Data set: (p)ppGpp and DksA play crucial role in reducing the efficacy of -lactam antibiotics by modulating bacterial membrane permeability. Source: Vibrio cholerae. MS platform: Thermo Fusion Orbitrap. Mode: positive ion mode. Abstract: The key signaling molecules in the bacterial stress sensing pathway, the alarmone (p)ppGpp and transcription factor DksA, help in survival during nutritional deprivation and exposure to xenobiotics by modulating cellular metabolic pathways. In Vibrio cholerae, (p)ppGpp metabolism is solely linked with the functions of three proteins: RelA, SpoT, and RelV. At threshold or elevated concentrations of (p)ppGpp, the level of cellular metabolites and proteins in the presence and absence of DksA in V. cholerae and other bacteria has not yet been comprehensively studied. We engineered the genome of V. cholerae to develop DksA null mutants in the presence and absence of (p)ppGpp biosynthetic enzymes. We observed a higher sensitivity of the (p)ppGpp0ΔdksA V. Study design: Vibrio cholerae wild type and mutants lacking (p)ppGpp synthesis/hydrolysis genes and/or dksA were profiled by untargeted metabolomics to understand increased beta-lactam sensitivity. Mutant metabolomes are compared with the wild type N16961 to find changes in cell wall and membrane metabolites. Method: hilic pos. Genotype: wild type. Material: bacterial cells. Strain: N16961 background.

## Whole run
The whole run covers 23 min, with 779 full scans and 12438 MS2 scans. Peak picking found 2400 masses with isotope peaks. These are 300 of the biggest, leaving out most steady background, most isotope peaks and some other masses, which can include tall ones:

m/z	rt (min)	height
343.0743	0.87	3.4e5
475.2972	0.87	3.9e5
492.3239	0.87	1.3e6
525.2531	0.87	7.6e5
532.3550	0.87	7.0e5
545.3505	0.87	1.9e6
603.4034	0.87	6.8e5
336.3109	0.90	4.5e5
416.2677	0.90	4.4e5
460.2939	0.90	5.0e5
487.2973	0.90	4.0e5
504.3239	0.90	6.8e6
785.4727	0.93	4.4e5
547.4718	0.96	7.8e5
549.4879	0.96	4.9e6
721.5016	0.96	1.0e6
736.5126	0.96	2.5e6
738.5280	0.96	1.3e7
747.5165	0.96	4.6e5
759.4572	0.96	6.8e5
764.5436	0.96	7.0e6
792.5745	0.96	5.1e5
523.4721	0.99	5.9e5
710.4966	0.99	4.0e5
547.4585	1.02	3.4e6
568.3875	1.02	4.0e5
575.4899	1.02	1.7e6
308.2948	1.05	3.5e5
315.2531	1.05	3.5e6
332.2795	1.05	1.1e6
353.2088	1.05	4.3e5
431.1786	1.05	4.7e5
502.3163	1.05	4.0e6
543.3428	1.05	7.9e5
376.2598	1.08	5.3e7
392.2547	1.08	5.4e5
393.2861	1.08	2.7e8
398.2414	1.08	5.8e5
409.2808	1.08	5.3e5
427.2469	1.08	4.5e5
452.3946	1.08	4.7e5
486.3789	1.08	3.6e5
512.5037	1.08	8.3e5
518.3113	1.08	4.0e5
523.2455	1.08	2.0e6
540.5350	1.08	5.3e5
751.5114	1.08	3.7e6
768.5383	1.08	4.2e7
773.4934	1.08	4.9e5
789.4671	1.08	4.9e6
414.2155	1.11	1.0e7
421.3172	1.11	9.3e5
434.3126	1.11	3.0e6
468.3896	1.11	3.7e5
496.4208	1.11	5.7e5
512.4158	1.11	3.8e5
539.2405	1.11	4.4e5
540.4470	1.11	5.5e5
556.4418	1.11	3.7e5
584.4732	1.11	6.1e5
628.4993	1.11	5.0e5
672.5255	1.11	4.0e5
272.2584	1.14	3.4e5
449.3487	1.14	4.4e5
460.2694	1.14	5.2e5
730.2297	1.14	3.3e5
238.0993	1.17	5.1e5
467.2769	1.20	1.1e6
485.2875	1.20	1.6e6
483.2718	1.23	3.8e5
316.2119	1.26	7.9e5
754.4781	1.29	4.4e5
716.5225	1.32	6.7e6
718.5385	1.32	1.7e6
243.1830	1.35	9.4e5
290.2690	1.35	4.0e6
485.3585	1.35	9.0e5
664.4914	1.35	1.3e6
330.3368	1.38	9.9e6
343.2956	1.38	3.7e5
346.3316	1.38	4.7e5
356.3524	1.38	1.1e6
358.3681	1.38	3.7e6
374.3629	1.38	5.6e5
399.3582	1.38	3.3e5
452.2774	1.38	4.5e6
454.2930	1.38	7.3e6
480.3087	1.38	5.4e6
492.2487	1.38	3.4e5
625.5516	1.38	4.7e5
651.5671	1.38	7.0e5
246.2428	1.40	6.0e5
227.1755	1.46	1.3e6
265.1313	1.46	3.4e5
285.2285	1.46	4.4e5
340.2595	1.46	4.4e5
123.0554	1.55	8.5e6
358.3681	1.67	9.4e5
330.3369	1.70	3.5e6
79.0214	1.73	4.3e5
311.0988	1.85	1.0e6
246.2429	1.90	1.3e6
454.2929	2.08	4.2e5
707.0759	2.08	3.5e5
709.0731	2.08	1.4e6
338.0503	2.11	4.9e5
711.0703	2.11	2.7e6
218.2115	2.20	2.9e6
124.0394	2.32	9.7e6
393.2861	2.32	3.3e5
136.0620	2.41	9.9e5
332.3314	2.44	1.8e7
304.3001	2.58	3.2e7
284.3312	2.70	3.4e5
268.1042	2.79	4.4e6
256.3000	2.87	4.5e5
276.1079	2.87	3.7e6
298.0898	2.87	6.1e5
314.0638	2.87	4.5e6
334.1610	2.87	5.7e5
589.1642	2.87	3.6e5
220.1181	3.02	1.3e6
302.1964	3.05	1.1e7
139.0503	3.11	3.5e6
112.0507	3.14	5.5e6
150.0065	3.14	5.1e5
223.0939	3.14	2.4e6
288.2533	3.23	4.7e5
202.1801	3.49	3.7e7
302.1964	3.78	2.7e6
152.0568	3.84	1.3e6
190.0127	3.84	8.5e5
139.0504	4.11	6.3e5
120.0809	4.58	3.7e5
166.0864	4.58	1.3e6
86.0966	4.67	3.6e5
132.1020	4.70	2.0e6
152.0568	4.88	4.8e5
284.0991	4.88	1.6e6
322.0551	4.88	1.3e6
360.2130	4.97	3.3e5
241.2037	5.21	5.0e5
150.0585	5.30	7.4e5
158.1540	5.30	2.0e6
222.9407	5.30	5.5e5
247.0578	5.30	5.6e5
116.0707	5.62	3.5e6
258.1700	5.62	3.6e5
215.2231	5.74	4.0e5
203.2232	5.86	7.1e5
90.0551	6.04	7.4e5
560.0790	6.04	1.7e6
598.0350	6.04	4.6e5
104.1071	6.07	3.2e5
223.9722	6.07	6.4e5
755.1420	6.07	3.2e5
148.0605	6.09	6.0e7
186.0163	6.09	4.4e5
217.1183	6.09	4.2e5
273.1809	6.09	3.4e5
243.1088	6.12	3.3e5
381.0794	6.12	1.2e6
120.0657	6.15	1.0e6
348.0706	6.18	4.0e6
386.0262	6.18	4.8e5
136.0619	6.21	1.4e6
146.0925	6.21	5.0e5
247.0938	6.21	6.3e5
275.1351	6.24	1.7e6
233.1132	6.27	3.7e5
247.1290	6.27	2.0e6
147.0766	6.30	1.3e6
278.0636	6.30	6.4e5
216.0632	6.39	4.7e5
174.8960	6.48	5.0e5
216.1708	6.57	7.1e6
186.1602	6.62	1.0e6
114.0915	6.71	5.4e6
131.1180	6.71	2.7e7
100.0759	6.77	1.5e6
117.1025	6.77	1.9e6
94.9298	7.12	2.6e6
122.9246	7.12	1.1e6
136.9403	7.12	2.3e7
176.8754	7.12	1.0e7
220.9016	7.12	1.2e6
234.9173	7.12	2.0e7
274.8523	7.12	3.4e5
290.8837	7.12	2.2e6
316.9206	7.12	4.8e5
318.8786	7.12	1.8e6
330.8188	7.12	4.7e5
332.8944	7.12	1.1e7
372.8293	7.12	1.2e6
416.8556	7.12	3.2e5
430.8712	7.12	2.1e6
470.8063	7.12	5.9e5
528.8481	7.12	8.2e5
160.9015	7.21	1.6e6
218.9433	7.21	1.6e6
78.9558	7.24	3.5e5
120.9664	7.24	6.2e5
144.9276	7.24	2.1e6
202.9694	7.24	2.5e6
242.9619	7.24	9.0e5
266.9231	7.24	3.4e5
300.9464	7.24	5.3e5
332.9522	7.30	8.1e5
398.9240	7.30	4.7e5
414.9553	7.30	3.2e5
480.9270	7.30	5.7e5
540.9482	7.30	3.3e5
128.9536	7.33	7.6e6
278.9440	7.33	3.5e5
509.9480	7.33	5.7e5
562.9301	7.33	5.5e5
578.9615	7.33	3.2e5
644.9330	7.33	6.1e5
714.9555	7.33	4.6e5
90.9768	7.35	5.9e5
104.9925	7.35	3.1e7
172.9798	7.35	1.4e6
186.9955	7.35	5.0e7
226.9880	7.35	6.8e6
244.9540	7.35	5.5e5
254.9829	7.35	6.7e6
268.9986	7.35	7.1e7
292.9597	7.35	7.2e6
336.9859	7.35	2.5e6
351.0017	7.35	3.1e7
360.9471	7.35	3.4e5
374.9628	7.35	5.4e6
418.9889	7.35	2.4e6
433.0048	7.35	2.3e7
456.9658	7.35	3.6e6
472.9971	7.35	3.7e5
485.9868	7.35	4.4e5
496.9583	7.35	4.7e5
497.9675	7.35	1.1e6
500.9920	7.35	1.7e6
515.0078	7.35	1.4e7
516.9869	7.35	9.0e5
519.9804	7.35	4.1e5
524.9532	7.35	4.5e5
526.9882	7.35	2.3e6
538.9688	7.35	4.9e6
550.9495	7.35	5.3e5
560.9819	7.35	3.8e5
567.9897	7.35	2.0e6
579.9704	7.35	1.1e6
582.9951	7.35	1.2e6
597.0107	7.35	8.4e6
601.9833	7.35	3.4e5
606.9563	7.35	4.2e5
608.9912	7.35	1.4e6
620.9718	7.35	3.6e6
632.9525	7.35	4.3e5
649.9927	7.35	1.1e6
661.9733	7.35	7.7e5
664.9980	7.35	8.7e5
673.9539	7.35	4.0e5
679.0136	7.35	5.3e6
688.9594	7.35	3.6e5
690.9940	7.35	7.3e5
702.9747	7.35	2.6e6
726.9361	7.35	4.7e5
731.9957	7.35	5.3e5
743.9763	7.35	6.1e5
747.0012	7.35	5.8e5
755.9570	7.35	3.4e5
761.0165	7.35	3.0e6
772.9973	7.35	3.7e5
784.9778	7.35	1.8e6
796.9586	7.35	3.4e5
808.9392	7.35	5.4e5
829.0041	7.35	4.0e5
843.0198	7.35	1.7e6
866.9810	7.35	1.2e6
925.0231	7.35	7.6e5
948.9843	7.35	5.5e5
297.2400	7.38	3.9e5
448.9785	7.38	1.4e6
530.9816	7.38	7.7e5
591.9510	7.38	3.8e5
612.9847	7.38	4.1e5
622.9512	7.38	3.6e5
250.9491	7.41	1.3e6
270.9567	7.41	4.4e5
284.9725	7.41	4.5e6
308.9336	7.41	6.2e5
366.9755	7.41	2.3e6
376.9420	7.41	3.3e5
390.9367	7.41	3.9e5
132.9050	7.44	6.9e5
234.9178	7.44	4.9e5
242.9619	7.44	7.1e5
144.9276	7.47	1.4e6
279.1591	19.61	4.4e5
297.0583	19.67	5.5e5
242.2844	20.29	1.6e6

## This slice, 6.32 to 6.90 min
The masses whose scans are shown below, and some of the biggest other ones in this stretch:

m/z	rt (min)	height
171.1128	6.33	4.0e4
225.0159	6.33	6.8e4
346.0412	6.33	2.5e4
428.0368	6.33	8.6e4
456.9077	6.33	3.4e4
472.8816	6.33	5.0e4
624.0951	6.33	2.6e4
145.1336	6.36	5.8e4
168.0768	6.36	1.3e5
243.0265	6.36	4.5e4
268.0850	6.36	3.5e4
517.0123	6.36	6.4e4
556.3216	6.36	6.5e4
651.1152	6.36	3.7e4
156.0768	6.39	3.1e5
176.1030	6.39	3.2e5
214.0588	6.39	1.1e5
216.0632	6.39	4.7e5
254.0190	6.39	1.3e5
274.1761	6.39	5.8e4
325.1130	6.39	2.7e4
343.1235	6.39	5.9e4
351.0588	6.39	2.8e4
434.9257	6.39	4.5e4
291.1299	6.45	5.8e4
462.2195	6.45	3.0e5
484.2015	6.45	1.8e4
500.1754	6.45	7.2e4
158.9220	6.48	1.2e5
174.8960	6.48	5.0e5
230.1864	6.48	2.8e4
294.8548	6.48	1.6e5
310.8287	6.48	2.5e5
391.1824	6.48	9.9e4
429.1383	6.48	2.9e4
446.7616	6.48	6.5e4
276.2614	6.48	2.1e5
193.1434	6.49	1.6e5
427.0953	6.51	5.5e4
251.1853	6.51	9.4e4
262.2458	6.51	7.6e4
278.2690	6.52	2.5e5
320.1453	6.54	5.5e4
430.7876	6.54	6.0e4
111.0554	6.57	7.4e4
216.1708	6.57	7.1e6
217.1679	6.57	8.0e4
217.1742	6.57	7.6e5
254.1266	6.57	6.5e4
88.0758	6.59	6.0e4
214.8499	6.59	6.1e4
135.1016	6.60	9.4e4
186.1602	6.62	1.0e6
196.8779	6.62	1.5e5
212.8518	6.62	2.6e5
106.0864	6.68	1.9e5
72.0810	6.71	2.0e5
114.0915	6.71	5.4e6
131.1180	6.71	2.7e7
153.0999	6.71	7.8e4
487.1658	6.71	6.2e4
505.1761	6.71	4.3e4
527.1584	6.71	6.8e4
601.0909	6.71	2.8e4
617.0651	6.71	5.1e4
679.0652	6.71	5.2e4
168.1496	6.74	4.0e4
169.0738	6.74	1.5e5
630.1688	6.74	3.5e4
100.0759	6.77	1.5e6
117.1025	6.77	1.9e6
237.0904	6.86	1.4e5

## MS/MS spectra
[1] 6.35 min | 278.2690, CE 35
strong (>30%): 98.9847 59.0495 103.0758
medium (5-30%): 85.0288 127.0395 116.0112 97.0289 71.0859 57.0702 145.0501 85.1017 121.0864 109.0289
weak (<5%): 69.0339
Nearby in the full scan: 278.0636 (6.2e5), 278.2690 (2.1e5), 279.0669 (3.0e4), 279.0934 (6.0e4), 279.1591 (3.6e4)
Ion formula probably C15H36NO3+. The spectrum may be mixed.

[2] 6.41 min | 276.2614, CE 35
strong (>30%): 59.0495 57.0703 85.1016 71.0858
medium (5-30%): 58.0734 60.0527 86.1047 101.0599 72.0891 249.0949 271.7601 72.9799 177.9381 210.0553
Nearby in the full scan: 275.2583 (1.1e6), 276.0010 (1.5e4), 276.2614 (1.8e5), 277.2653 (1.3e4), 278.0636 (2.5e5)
Ion C16H35O3+, likely [M+H]+ of C16H34O3; structure open. What was isolated is the M+1 isotope of that ion.

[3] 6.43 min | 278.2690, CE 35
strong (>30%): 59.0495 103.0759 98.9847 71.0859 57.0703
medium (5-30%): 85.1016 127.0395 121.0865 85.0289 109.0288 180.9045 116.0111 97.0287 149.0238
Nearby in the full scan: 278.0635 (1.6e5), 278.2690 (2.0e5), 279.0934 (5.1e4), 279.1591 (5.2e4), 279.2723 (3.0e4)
[M+NH4]+ of C15H32O3; a weak lead is 1-[2-(2-methoxyethoxy)ethoxy]decane, CCCCCCCCCCOCCOCCOC or something close to it.
Assigned peaks:
- 121.0865 C5H13O3+
- 103.0759 C5H11O2+
- 85.1016 C6H13+
- 71.0859 C5H11+
- 59.0495 C3H7O+
- 57.0703 C4H9+

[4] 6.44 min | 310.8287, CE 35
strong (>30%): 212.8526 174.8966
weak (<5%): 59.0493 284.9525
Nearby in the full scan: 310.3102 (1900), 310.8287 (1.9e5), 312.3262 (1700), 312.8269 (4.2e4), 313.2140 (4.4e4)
Reads as inorganic or metal-containing ion. A better scan would help confirm this.

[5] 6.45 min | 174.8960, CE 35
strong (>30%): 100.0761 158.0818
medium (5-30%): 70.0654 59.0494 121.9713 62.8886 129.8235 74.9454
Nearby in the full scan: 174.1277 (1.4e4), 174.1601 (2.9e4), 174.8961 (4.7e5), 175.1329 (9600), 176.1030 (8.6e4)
Unassigned.

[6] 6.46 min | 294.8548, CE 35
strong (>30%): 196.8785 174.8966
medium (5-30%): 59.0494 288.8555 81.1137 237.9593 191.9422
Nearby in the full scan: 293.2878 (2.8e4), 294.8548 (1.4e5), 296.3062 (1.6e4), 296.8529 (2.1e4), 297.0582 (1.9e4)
Reads as inorganic or metal-containing ion. A better scan would help confirm this.

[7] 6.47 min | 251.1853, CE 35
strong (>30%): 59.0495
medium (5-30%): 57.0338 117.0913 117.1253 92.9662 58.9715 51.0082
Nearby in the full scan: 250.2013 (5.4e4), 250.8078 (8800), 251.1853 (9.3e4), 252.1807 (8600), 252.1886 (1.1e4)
[M+H]+ of C12H26O5; a weak lead is Tetrapropylene glycol, CC(O)COC(C)COC(C)COC(C)CO or something close to it. Likely class: Organooxygen compounds.
Candidates for C12H26O5 [M+H]+, with the chance of each:
- Tetrapropylene glycol, CC(O)COC(C)COC(C)COC(C)CO, p=38%
- CC(O)COCC(C)OC(C)COCC(C)O, p=7%
- 1-[2-[2-(2-hydroxypropoxy)propoxy]propoxy]propan-2-ol, CC(O)COCC(C)OCC(C)OCC(C)O, p=6%
- 3-[3-[3-(3-hydroxypropoxy)propoxy]propoxy]propan-1-ol, OCCCOCCCOCCCOCCCO, p=4%
- not listed, p=45%
Assigned peaks:
- 117.0913 C6H13O2+
- 59.0495 C3H7O+
- 57.0338 C3H5O+

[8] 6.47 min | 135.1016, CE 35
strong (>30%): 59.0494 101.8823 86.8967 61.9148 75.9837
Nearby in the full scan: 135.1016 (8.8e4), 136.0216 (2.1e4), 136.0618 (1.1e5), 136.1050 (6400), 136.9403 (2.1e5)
Ion C6H15O3+, likely [M+H]+ of C6H14O3; structure open. Much of the strong signal is not assigned to this ion.

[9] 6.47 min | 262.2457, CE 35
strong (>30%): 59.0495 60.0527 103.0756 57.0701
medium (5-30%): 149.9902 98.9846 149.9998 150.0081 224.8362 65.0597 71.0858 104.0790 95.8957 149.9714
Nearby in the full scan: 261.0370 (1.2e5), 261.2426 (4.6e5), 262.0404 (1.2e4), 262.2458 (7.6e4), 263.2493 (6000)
The ion is C15H33O3+. What was isolated is the M+1 isotope of that ion.

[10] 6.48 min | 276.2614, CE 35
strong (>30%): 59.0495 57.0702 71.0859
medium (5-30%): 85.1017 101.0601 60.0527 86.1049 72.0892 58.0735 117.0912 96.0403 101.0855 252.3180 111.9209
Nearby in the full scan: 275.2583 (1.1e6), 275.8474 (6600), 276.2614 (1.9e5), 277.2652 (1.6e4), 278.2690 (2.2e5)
Ion C16H35O3+, likely [M+H]+ of C16H34O3; structure open. What was isolated is the M+1 isotope of that ion.

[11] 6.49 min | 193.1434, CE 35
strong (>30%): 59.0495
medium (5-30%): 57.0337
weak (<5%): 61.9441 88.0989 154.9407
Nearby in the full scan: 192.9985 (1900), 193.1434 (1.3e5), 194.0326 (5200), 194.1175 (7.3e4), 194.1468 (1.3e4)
Ion C9H21O4+, likely [M+H]+ of C9H20O4; structure open.
Assigned peaks:
- 59.0495 C3H7O+
- 57.0337 C3H5O+

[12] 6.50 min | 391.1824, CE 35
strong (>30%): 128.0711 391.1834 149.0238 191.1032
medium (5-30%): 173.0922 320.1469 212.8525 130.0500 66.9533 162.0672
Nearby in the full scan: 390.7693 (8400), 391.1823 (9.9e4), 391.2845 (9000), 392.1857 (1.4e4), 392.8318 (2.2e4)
[M+H]+ of C15H26N4O8; a weak lead is alanyl-gamma-glutamyl-meso-diaminopimelic acid, CC(N)C(=O)NC(CCC(=O)NC(CCCC(N)C(=O)O)C(=O)O)C(=O)O or something close to it. Likely class: Carboxylic acids and derivatives.
Assigned peaks:
- 391.1834 C15H27N4O8+ (precursor)
- 320.1469 C12H22N3O7+ (loss of C3H5NO)
- 191.1032 C7H15N2O4+
- 173.0922 C7H13N2O3+
- 162.0672 C8H8N3O+
- 149.0238 C8H5O3+
- 130.0500 C5H8NO3+
- 128.0711 C6H10NO2+

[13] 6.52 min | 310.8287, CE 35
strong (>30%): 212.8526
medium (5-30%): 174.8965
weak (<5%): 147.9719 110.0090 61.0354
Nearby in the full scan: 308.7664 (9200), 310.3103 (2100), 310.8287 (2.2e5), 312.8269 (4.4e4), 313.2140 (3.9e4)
Reads as inorganic or metal-containing ion.

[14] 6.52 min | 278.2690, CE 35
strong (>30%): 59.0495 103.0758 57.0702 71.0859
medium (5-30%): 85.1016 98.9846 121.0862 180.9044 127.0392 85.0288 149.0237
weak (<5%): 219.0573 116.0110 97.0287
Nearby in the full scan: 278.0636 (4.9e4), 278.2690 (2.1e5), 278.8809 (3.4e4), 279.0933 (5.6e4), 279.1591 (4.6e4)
[M+NH4]+ of C15H32O3; a weak lead is 1-[2-(2-methoxyethoxy)ethoxy]decane, CCCCCCCCCCOCCOCCOC or something close to it. Likely class: Organooxygen compounds.
Assigned peaks:
- 121.0862 C5H13O3+
- 103.0758 C5H11O2+
- 85.1016 C6H13+
- 71.0859 C5H11+
- 59.0495 C3H7O+
- 57.0702 C4H9+

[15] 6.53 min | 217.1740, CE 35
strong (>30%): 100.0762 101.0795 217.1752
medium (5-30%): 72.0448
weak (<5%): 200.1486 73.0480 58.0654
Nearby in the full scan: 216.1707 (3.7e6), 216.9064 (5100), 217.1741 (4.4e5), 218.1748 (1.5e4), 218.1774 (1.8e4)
Tentatively N-[3-(3-acetamidopropylamino)propyl]acetamide, CC(=O)NCCCNCCCNC(C)=O (C10H21N3O2, [M+H]+). What was isolated is the M+1 isotope of that ion.

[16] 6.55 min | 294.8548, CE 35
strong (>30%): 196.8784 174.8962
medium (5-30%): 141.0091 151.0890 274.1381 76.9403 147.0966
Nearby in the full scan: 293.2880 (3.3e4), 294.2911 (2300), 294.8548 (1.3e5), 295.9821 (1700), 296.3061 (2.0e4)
Reads as inorganic or metal-containing ion.

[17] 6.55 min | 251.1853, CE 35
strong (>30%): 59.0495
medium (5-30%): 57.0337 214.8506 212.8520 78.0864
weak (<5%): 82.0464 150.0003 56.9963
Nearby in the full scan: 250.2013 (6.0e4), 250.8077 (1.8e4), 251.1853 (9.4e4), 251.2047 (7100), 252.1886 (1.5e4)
Tentatively Tetrapropylene glycol, CC(O)COC(C)COC(C)COC(C)CO (C12H26O5, [M+H]+).
Candidates for C12H26O5 [M+H]+, with the chance of each:
- Tetrapropylene glycol, CC(O)COC(C)COC(C)COC(C)CO, p=65%
- CC(O)COC(C)COCC(C)OCC(C)O, p=5%
- not listed, p=30%
Assigned peaks:
- 59.0495 C3H7O+
- 57.0337 C3H5O+

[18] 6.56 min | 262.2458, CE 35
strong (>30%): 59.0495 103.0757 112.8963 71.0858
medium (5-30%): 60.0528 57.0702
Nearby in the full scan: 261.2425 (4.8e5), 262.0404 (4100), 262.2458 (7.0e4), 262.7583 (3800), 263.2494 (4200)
[M+H]+ of C15H32O3; a weak lead is 1-[2-(2-methoxyethoxy)ethoxy]decane, CCCCCCCCCCOCCOCCOC or something close to it. Likely class: Organooxygen compounds. What was isolated is the M+1 isotope of that ion.

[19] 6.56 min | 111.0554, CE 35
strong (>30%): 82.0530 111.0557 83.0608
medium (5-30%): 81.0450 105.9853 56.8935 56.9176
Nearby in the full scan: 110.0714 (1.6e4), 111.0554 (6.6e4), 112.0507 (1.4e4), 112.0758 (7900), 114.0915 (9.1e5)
[M+H]+ of C5H6N2O, probably Imidazole-4-acetaldehyde, O=CCc1c[nH]cn1. Likely class: Azoles.
Candidates for C5H6N2O [M+H]+, with the chance of each:
- Imidazole-4-acetaldehyde, O=CCc1c[nH]cn1, p=81%
- not listed, p=19%
Assigned peaks:
- 111.0557 C5H7N2O+ (precursor)
- 83.0608 C4H7N2+ (loss of CO)
- 81.0450 C4H5N2+ (loss of CH2O)

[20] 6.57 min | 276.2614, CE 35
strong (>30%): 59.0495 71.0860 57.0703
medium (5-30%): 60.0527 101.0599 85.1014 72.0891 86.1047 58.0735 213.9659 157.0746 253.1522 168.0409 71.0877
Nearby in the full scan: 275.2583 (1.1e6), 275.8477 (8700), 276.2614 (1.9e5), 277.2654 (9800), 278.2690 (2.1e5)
Ion C16H35O3+, likely [M+H]+ of C16H34O3; structure open. What was isolated is the M+1 isotope of that ion.

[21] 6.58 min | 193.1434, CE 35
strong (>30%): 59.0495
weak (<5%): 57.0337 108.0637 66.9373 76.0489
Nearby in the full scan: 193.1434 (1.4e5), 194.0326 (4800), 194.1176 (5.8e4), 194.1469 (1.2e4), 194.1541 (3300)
Ion C9H21O4+, likely [M+H]+ of C9H20O4; structure open.
Assigned peaks:
- 59.0495 C3H7O+
- 57.0337 C3H5O+

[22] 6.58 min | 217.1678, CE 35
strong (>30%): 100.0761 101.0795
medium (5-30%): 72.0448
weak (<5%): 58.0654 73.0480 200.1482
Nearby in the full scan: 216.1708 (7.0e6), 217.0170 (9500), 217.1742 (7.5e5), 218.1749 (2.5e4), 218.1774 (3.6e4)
By mass alone: 100.0761 C5H10NO+, 72.0448 C3H6NO+. The spectrum may be mixed.

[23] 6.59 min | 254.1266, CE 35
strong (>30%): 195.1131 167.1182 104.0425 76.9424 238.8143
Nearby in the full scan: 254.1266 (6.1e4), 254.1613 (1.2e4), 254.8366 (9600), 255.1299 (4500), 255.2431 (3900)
Tentatively N-[3-(3-acetamidopropylamino)propyl]acetamide, CC(=O)NCCCNCCCNC(C)=O (C10H21N3O2, [M+K]+). This ion alone may not settle the call.
Assigned peaks:
- 167.1182 C9H15N2O+

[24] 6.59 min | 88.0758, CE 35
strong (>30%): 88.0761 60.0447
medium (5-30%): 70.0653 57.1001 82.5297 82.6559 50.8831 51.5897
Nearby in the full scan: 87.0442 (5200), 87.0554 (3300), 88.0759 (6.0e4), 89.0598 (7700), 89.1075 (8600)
Ion C4H10NO+, likely [M+H]+ of C4H9NO; structure open.
Candidates for C4H9NO [M+H]+, with the chance of each:
- N-ethylacetamide, CCNC(C)=O, p=12%
- not listed, p=88%
Assigned peaks:
- 88.0761 C4H10NO+ (precursor)
- 70.0653 C4H8N+ (loss of H2O)
- 60.0447 C2H6NO+ (loss of C2H4)

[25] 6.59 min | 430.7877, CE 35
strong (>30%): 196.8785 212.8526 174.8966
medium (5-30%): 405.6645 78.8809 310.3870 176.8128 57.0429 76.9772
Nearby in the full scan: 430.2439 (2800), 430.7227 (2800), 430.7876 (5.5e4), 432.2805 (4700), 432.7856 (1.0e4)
Reads as inorganic or metal-containing ion.

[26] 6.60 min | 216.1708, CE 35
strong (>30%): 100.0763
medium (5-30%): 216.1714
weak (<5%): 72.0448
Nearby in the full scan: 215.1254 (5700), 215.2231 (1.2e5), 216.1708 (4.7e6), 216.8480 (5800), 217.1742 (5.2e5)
Comes out with scan 23, and the two masses fit one molecule, C10H21N3O2, as [M+K]+ there and [M+H]+ here. So this ion is probably C10H22N3O2+.
Assigned peaks:
- 216.1714 C10H22N3O2+ (precursor)
- 100.0763 C5H10NO+

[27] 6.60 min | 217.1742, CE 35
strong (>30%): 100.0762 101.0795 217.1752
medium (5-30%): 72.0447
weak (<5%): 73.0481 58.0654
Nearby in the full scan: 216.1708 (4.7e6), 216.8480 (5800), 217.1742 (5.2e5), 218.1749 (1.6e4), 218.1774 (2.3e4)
Tentatively N-[3-(3-acetamidopropylamino)propyl]acetamide, CC(=O)NCCCNCCCNC(C)=O (C10H21N3O2, [M+H]+). What was isolated is the M+1 isotope of that ion.

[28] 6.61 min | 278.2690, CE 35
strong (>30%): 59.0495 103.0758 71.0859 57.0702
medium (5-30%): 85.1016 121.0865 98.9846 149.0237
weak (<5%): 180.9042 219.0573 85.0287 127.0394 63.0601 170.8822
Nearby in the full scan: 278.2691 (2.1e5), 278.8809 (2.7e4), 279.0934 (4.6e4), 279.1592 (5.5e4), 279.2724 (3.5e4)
[M+NH4]+ of C15H32O3; a weak lead is 1-[2-(2-methoxyethoxy)ethoxy]decane, CCCCCCCCCCOCCOCCOC or something close to it. Likely class: Organooxygen compounds.
Assigned peaks:
- 121.0865 C5H13O3+
- 103.0758 C5H11O2+
- 85.1016 C6H13+
- 71.0859 C5H11+
- 59.0495 C3H7O+
- 57.0702 C4H9+

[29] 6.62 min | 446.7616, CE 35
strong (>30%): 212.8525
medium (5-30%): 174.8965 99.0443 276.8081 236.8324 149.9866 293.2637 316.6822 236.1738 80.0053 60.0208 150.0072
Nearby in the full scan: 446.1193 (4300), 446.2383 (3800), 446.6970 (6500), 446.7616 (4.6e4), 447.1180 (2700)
Reads as inorganic or metal-containing ion. A better scan would help confirm this.

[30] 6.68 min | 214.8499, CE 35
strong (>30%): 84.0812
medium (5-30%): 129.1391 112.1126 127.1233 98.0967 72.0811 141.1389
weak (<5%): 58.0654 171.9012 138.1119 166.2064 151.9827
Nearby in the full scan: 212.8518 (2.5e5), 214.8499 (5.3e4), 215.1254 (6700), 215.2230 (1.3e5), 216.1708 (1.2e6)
Not annotated. The spectrum may be mixed.

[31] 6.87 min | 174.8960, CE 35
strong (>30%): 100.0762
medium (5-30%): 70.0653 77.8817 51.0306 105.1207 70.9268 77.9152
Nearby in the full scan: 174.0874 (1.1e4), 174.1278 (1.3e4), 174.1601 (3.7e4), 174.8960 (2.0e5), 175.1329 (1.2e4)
No confident match or formula.

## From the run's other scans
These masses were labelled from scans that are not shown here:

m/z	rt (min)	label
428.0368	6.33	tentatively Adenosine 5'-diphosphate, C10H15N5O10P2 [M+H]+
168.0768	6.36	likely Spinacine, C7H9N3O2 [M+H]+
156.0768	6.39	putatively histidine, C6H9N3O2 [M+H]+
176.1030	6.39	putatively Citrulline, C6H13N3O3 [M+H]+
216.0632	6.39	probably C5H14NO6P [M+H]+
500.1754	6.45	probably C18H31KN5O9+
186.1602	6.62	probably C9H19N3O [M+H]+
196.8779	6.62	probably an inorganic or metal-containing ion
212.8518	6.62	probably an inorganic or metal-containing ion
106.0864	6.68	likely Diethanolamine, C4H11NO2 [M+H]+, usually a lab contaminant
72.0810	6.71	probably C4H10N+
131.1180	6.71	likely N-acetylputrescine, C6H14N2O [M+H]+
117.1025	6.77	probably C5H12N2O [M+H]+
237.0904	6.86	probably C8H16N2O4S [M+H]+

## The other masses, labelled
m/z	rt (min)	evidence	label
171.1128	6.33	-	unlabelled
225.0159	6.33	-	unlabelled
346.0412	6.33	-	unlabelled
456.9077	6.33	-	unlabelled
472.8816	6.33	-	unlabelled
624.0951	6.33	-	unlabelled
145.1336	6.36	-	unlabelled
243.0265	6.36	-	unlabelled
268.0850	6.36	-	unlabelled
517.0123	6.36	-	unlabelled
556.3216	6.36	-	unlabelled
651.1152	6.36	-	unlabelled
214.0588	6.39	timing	probably [M+K]+ of the molecule that gives 176.1030 (putatively Citrulline)
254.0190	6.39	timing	probably [M+K]+ of the molecule that gives 216.0632 (C5H14NO6P)
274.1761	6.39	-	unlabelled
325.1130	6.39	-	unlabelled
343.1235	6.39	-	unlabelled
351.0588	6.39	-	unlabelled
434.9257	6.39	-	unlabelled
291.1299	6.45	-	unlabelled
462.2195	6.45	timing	probably [M+H]+ of the molecule that gives 500.1754 (C18H31N5O9)
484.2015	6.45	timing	probably [M+Na]+ of the molecule that gives 500.1754 (C18H31N5O9)
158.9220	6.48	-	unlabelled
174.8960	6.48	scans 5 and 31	unlabelled
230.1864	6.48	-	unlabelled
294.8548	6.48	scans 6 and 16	probably an inorganic or metal-containing ion
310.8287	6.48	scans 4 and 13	probably an inorganic or metal-containing ion
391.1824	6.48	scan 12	tentatively alanyl-gamma-glutamyl-meso-diaminopimelic acid or an isomer, C15H26N4O8 [M+H]+
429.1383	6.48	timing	probably [M+K]+ of the molecule that gives 391.1824 (C15H26N4O8)
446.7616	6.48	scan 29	probably an inorganic or metal-containing ion
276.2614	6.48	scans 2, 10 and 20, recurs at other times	perhaps an isotope peak of C16H35O3+ (perhaps background, or a peak's tail)
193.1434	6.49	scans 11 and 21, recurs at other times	probably C9H20O4 [M+H]+ (perhaps background, or a peak's tail)
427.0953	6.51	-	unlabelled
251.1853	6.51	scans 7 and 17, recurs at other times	tentatively Tetrapropylene glycol or an isomer, C12H26O5 [M+H]+, usually a lab contaminant (perhaps background, or a peak's tail)
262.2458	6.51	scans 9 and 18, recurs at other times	perhaps an isotope peak of C15H33O3+ (perhaps background, or a peak's tail)
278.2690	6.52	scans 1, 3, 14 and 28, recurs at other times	tentatively 1-[2-(2-methoxyethoxy)ethoxy]decane or an isomer, C15H32O3 [M+NH4]+, usually a lab contaminant (perhaps background, or a peak's tail)
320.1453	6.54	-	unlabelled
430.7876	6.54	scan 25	probably an inorganic or metal-containing ion
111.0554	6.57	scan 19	likely Imidazole-4-acetaldehyde, C5H6N2O [M+H]+
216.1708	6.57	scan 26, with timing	probably [M+H]+ of the molecule that gives 254.1266 (C10H21N3O2)
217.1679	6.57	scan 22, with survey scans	probably an isotope peak of 216.1708
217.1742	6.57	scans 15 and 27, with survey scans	probably an isotope peak of 216.1708
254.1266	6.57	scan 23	tentatively N-[3-(3-acetamidopropylamino)propyl]acetamide, C10H21N3O2 [M+K]+
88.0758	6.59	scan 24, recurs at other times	probably C4H9NO [M+H]+ (perhaps background, or a peak's tail)
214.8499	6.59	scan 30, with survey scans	probably an isotope peak of 212.8518
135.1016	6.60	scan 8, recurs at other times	probably C6H14O3 [M+H]+ (the spectrum may be mixed) (perhaps background, or a peak's tail)
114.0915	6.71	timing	probably [M+H-NH3]+ of the molecule that gives 131.1180 (likely N-acetylputrescine)
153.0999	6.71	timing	probably [M+Na]+ of the molecule that gives 131.1180 (likely N-acetylputrescine)
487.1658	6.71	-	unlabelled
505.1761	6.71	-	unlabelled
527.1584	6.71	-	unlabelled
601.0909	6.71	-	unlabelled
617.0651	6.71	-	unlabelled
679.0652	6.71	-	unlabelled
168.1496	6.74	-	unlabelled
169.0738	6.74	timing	probably [M+K]+ of the molecule that gives 131.1180 (likely N-acetylputrescine)
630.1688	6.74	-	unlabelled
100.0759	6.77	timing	probably [M+H-NH3]+ of the molecule that gives 117.1025 (C5H12N2O)

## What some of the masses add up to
- At 6.39 min, 2 masses probably come from one molecule, putatively Citrulline (C6H13N3O3): 176.1030 [M+H]+ and 214.0588 [M+K]+.
- At 6.39 min, 2 masses probably come from one molecule, C5H14NO6P: 216.0632 [M+H]+ and 254.0190 [M+K]+.
- At 6.45 min, 3 masses probably come from one molecule, C18H31N5O9: 500.1754 [M+K]+, 462.2195 [M+H]+ and 484.2015 [M+Na]+.
- At 6.48 min, 2 masses probably come from one molecule, tentatively alanyl-gamma-glutamyl-meso-diaminopimelic acid or an isomer (C15H26N4O8): 391.1824 [M+H]+ and 429.1383 [M+K]+.
- At 6.57 min, 2 masses probably come from one molecule, tentatively N-[3-(3-acetamidopropylamino)propyl]acetamide (C10H21N3O2): 254.1266 [M+K]+ and 216.1708 [M+H]+.
- At 6.71 min, 4 masses probably come from one molecule, likely N-acetylputrescine (C6H14N2O): 131.1180 [M+H]+, 153.0999 [M+Na]+, 169.0738 [M+K]+ and 114.0915 [M+H-NH3]+.
- At 6.77 min, 2 masses probably come from one molecule, C5H12N2O: 117.1025 [M+H]+ and 100.0759 [M+H-NH3]+.